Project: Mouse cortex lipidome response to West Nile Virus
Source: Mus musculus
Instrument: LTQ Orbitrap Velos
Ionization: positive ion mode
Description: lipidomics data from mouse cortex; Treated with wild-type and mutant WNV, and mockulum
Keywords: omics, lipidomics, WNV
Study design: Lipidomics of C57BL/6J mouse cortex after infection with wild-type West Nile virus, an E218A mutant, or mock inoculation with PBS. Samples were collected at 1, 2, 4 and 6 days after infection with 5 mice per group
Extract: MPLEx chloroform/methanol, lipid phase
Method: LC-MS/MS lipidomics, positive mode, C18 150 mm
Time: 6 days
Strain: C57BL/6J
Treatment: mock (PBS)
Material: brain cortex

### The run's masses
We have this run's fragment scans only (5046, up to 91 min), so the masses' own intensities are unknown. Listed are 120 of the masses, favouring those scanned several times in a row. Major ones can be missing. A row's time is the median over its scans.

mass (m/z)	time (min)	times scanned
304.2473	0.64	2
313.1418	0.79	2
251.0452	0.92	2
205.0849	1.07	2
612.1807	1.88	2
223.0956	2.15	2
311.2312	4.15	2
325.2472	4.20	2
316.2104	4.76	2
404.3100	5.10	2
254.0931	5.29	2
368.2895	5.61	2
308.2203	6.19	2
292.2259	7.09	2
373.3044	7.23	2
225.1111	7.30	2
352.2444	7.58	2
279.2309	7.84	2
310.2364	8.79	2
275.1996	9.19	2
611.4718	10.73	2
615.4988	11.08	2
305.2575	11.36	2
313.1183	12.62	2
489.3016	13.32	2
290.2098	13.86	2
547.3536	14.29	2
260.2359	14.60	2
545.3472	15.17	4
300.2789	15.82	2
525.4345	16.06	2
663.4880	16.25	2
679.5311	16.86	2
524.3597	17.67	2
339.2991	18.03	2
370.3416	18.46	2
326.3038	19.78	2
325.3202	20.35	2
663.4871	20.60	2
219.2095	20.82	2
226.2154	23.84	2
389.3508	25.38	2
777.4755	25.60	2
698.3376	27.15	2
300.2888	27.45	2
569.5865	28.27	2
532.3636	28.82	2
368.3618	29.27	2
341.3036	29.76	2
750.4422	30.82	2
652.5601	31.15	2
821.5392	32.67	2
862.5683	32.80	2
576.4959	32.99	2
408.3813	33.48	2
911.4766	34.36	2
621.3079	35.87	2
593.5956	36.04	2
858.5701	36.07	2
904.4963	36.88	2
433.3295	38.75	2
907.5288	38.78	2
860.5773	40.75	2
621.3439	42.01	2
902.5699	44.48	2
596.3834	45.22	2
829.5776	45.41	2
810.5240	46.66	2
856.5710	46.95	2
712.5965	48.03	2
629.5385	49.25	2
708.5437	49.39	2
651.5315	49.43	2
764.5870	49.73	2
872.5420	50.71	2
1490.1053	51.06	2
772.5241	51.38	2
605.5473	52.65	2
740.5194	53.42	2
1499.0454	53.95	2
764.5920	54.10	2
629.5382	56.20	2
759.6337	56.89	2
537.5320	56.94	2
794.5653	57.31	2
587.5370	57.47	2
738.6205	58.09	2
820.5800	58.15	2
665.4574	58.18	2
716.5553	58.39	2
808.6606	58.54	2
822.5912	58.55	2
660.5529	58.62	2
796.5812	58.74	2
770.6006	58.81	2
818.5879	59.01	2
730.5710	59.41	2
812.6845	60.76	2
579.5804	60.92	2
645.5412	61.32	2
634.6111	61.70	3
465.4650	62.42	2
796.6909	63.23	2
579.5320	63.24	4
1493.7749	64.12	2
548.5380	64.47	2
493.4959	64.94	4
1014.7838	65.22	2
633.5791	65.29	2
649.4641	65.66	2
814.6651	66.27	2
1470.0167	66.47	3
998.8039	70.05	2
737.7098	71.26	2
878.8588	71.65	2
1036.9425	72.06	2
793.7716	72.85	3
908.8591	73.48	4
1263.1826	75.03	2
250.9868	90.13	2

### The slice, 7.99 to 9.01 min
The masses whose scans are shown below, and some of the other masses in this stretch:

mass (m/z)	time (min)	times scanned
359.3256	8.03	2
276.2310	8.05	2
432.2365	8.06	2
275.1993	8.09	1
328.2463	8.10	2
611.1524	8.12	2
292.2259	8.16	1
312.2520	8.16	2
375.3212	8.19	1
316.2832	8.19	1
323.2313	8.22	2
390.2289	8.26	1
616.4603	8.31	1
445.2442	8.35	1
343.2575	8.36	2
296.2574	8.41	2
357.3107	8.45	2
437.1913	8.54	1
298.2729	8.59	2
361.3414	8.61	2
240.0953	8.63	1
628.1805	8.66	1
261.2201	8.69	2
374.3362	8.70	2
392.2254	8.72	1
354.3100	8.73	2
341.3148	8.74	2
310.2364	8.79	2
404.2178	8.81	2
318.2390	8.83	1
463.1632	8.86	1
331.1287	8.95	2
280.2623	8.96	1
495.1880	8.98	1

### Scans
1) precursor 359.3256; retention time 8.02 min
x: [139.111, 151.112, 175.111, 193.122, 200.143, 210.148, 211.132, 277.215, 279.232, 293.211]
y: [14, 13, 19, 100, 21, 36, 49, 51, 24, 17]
Low-mass fragments fit 151.112 C10H15O+. Formula: undetermined. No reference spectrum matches.

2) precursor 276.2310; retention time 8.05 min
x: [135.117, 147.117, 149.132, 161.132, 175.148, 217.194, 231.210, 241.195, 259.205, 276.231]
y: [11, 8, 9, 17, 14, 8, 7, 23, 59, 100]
Ion formula C18H30NO+; adduct and structure open. Estimated probability 0.98.
Fragment ions: 135.117: C10H15+; 147.117: C11H15+; 149.132: C11H17+; 161.132: C12H17+; 175.148: C13H19+; 217.194: C16H25+ (loss of C2H5NO); 231.210: C17H27+ (loss of CH3NO); 241.195: C18H25+ (loss of H2O + NH3); 259.205: C18H27O+ (loss of NH3); 276.231: C18H30NO+ (precursor)

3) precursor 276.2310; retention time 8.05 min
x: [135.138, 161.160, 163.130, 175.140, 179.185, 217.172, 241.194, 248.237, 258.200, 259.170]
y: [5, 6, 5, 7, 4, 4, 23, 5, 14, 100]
Ion formula C18H30NO+; adduct and structure open. This scan alone may not settle the call. Much of the strong signal is not assigned to this ion.

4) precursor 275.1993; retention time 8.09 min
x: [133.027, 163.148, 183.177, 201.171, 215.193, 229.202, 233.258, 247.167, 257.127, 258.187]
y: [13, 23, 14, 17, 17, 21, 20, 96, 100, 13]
Best ion formula, uncertain: C18H27O2+. This scan alone may not settle the call. Much of the strong signal is not assigned to this ion.

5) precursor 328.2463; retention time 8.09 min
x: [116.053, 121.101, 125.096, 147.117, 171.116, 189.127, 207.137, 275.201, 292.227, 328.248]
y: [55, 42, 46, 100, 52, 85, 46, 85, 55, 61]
Best ion formula, uncertain: C18H34NO4+. Estimated probability 0.53.
Fragment ions: 121.101: C9H13+; 125.096: C8H13O+; 147.117: C11H15+; 171.116: C13H15+; 275.201: C18H27O2+ (loss of 2 H2O + NH3); 292.227: C18H30NO2+ (loss of 2 H2O); 328.248: C18H34NO4+ (precursor)

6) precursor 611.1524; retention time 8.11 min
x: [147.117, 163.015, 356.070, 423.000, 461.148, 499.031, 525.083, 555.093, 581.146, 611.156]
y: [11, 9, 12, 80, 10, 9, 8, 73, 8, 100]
Losses from the precursor: CH2O to 581.146, C4H8 to 555.093. Low-mass fragments fit 147.117 C11H15+. Formula: undetermined. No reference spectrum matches.

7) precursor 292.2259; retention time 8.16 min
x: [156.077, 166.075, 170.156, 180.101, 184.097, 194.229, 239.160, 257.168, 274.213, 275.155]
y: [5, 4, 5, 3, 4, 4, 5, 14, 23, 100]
Ion formula C18H30NO2+; adduct and structure open. This scan alone may not settle the call. Much of the strong signal is not assigned to this ion.

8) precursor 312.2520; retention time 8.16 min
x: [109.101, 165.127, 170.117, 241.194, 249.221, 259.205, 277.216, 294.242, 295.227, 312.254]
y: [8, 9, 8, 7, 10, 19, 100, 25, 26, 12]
Ion formula C18H34NO3+; adduct and structure open. Estimated probability 1.00.
Fragment ions: 109.101: C8H13+; 165.127: C11H17O+; 170.117: C9H16NO2+; 241.194: C18H25+; 249.221: C17H29O+ (loss of CH5NO2); 259.205: C18H27O+ (loss of 2 H2O + NH3); 277.216: C18H29O2+ (loss of H2O + NH3); 294.242: C18H32NO2+ (loss of H2O); 295.227: C18H31O3+ (loss of NH3); 312.254: C18H34NO3+ (precursor)

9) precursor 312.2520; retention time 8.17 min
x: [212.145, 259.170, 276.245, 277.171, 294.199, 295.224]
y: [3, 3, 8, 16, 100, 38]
Ion formula C18H34NO3+; adduct and structure open. Another ion of the same compound would help confirm this. Much of the strong signal is not assigned to this ion.

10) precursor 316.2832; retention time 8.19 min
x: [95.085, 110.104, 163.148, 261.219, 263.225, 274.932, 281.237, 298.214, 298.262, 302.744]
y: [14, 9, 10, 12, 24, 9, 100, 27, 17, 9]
Best ion formula, uncertain: C18H38NO3+.

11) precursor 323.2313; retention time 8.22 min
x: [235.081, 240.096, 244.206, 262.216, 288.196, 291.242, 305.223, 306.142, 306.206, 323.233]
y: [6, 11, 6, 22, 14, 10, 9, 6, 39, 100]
Ion formula C18H31N2O3+; adduct and structure open. Estimated probability 0.98.
Fragment ions: 244.206: C17H26N+ (loss of CH5NO3); 262.216: C17H28NO+ (loss of CH3NO2); 288.196: C18H26NO2+ (loss of H2O + NH3); 306.206: C18H28NO3+ (loss of NH3); 323.233: C18H31N2O3+ (precursor)

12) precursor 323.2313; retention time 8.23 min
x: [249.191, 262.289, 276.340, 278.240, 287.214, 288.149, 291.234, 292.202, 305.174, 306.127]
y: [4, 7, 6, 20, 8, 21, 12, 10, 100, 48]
Ion formula C18H31N2O3+; adduct and structure open. This scan alone may not settle the call. Much of the strong signal is not assigned to this ion.

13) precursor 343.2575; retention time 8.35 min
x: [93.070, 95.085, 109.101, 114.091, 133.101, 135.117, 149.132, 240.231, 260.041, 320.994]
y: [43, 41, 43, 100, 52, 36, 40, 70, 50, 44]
Best ion formula, uncertain: C18H35N2O4+. The call may need more than this one scan. Estimated probability 0.74.
Fragment ions: 93.070: C7H9+; 95.085: C7H11+; 109.101: C8H13+; 114.091: C6H12NO+; 133.101: C10H13+; 135.117: C10H15+; 149.132: C11H17+; 240.231: C15H30NO+

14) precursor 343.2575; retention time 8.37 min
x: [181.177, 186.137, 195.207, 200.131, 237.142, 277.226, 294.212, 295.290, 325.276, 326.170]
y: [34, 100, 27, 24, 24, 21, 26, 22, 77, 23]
Best ion formula, uncertain: C18H35N2O4+. Much of the strong signal is not assigned to this ion.

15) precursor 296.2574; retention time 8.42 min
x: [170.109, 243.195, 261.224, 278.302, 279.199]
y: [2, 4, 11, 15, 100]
Best ion formula, uncertain: C18H34NO2+. Much of the strong signal is not assigned to this ion.

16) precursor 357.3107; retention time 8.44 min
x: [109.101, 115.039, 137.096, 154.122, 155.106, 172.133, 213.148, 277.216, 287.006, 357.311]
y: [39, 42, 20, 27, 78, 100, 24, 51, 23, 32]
Low-mass fragments fit 155.106 C9H15O2+, 115.039 C5H7O3+, 109.101 C8H13+. Ranked ion formulas (unconfirmed): C20H41N2O3+ 0.12. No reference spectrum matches.

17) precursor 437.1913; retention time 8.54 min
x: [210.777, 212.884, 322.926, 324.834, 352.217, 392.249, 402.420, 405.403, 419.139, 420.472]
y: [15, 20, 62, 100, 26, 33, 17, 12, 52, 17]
Best ion formula, uncertain: C24H30NaO6+.

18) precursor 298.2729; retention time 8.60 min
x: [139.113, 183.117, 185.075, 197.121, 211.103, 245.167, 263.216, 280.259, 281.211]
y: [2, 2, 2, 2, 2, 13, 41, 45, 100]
Best ion formula, uncertain: C18H36NO2+. Much of the strong signal is not assigned to this ion.

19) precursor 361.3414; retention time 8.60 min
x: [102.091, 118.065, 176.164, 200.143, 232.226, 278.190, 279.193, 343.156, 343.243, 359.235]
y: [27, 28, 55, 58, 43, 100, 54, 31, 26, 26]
Low-mass fragments fit 118.065 C8H8N+, 102.091 C5H12NO+. Formula: undetermined. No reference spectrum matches.

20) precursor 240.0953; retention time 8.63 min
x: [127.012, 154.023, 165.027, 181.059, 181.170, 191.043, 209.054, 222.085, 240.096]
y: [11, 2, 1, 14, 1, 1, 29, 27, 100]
Best ion formula, uncertain: C13H17ClNO+. The selected precursor is its M+2 isotope peak.

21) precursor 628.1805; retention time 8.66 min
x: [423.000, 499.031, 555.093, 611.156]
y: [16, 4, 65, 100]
Losses from the precursor: NH3 to 611.156. Ranked ion formulas (unconfirmed): C22H34N3O18+ 0.64; C25H35NNaO16+ 0.15; C34H30NO11+ 0.13. Assuming C22H34N3O18+: assigned product ions: 611.156 C22H31N2O18+, 555.093 C18H23N2O18+, 499.031 C14H15N2O18+, 423.000 C8H11N2O18+. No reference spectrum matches.

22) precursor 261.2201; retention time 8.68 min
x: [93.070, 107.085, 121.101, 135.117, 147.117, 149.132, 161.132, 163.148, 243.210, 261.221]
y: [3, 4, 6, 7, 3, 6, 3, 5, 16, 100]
Tentatively the lipid FA 18:3 (C18H30O2, [M+H-H2O]+). Estimated probability 0.53.
Fragment ions: 93.070: C7H9+; 107.085: C8H11+; 121.101: C9H13+; 135.117: C10H15+; 147.117: C11H15+; 149.132: C11H17+; 161.132: C12H17+; 163.148: C12H19+ (loss of C6H10O); 243.210: C18H27+ (loss of H2O); 261.221: C18H29O+ (precursor)

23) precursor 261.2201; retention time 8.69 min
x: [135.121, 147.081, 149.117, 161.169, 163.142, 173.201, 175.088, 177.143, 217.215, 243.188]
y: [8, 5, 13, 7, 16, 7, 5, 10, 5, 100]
Ion formula C18H29O+; adduct and structure open. This scan alone may not settle the call. Much of the strong signal is not assigned to this ion.

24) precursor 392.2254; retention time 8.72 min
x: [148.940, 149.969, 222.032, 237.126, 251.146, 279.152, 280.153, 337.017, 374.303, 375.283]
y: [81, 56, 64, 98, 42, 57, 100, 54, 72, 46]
Formula: undetermined. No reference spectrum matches.

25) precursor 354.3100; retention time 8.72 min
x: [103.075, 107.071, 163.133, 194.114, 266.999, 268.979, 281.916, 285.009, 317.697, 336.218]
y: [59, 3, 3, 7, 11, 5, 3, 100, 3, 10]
Reads as siloxane background ion. Estimated probability 0.95.

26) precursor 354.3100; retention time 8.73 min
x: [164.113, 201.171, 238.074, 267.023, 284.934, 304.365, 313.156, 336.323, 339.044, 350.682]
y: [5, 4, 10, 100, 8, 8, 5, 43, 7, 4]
Reads as siloxane background ion. This scan alone may not settle the call. Estimated probability 0.93.

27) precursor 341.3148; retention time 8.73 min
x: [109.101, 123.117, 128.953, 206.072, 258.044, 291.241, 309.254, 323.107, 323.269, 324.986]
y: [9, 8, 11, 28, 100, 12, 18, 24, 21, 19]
Low-mass fragments fit 123.117 C9H15+, 109.101 C8H13+. Formula: undetermined. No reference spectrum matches.

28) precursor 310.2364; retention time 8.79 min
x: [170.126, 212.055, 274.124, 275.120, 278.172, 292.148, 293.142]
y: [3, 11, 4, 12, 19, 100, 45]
Best ion formula, uncertain: C18H32NO3+. Much of the strong signal is not assigned to this ion.

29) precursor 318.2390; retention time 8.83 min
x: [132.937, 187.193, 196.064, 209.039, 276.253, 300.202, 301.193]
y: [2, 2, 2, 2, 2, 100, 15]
Ion formula C18H33NNaO2+; adduct and structure open. Another ion of the same compound would help confirm this. Much of the strong signal is not assigned to this ion.

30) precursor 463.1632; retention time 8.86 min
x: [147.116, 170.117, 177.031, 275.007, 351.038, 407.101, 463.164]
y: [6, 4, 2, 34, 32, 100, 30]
Losses from the precursor: C4H8 to 407.101. Low-mass fragments fit 147.116 C11H15+. Ranked ion formulas (unconfirmed): C21H27N4O6S+ 0.23. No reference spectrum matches.

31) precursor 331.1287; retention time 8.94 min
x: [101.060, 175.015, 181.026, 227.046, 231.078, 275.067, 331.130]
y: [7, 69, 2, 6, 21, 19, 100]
Best ion formula, uncertain: C15H24O6P+. Estimated probability 0.50.
Fragment ions: 101.060: C5H9O2+; 175.015: C6H8O4P+; 227.046: C10H12O4P+; 231.078: C10H16O4P+; 275.067: C11H16O6P+ (loss of C4H8); 331.130: C15H24O6P+ (precursor)
Candidates for C15H23O6P [M+H]+, with the chance of each: CCCCOP(=O)(OCC1(CO)COC1)Oc1ccccc1 (in silico), p=15%; none of these, p=85%

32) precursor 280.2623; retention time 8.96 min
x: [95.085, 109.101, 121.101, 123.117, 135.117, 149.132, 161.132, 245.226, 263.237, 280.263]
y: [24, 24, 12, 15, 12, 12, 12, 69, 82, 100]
Likely formula C18H33NO ([M+H]+, ion C18H34NO+). Estimated probability 0.87. Class: Fatty Acyls.
Fragment ions: 95.085: C7H11+; 109.101: C8H13+; 121.101: C9H13+; 123.117: C9H15+; 135.117: C10H15+; 149.132: C11H17+; 245.226: C18H29+ (loss of H2O + NH3); 263.237: C18H31O+ (loss of NH3); 280.263: C18H34NO+ (precursor)

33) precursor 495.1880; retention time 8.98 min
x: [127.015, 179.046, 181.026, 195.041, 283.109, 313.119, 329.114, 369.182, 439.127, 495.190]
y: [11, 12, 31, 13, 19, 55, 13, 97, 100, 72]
Losses from the precursor: C4H8 to 439.127. Ranked ion formulas (unconfirmed): C21H37O9P2+ 0.62. The first would be C21H36O9P2 as [M+H]+. Assuming C21H37O9P2+: fragment formulas: 439.127 C17H29O9P2+, 369.182 C19H30O5P+, 329.114 C15H22O6P+, 313.119 C15H22O5P+, 283.109 C14H20O4P+, 195.041 C6H12O5P+, 181.026 C5H10O5P+, 179.046 C6H12O4P+, 127.015 C2H8O4P+. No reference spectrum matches.

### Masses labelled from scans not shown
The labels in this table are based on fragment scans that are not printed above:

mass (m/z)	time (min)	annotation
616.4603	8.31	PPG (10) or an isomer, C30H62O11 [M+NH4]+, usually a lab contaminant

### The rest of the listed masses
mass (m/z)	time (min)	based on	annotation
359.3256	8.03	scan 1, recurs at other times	no label (perhaps background, or a peak's tail)
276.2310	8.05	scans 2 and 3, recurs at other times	C18H30NO+ (perhaps background, or a peak's tail)
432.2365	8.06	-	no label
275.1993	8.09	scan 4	tentatively C18H27O2+ (the spectrum may be mixed)
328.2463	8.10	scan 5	tentatively C18H34NO4+
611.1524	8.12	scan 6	no label
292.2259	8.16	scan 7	probably C18H30NO2+ (the spectrum may be mixed)
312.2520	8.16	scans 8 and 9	C18H34NO3+
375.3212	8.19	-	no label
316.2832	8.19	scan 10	tentatively C18H38NO3+
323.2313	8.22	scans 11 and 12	C18H31N2O3+
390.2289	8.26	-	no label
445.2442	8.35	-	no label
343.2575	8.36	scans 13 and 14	tentatively C18H35N2O4+
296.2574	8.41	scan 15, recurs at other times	tentatively C18H34NO2+ (the spectrum may be mixed) (perhaps background, or a peak's tail)
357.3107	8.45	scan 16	no label
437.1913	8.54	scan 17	tentatively C24H30NaO6+
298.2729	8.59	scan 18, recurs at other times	tentatively C18H36NO2+ (the spectrum may be mixed) (perhaps background, or a peak's tail)
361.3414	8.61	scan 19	no label
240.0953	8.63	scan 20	perhaps an isotope peak of C13H17ClNO+
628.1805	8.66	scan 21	no label
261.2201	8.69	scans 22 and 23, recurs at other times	tentatively FA 18:3, C18H30O2 [M+H-H2O]+ (perhaps background, or a peak's tail)
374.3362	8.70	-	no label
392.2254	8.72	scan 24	no label
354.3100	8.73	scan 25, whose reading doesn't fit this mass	no label
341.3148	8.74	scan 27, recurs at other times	no label (perhaps background, or a peak's tail)
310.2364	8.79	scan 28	tentatively C18H32NO3+ (the spectrum may be mixed)
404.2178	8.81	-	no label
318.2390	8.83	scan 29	probably C18H33NNaO2+ (the spectrum may be mixed)
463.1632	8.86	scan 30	no label
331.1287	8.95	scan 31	tentatively C15H24O6P+
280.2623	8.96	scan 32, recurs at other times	probably C18H33NO [M+H]+ (perhaps background, or a peak's tail)
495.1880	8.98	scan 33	no label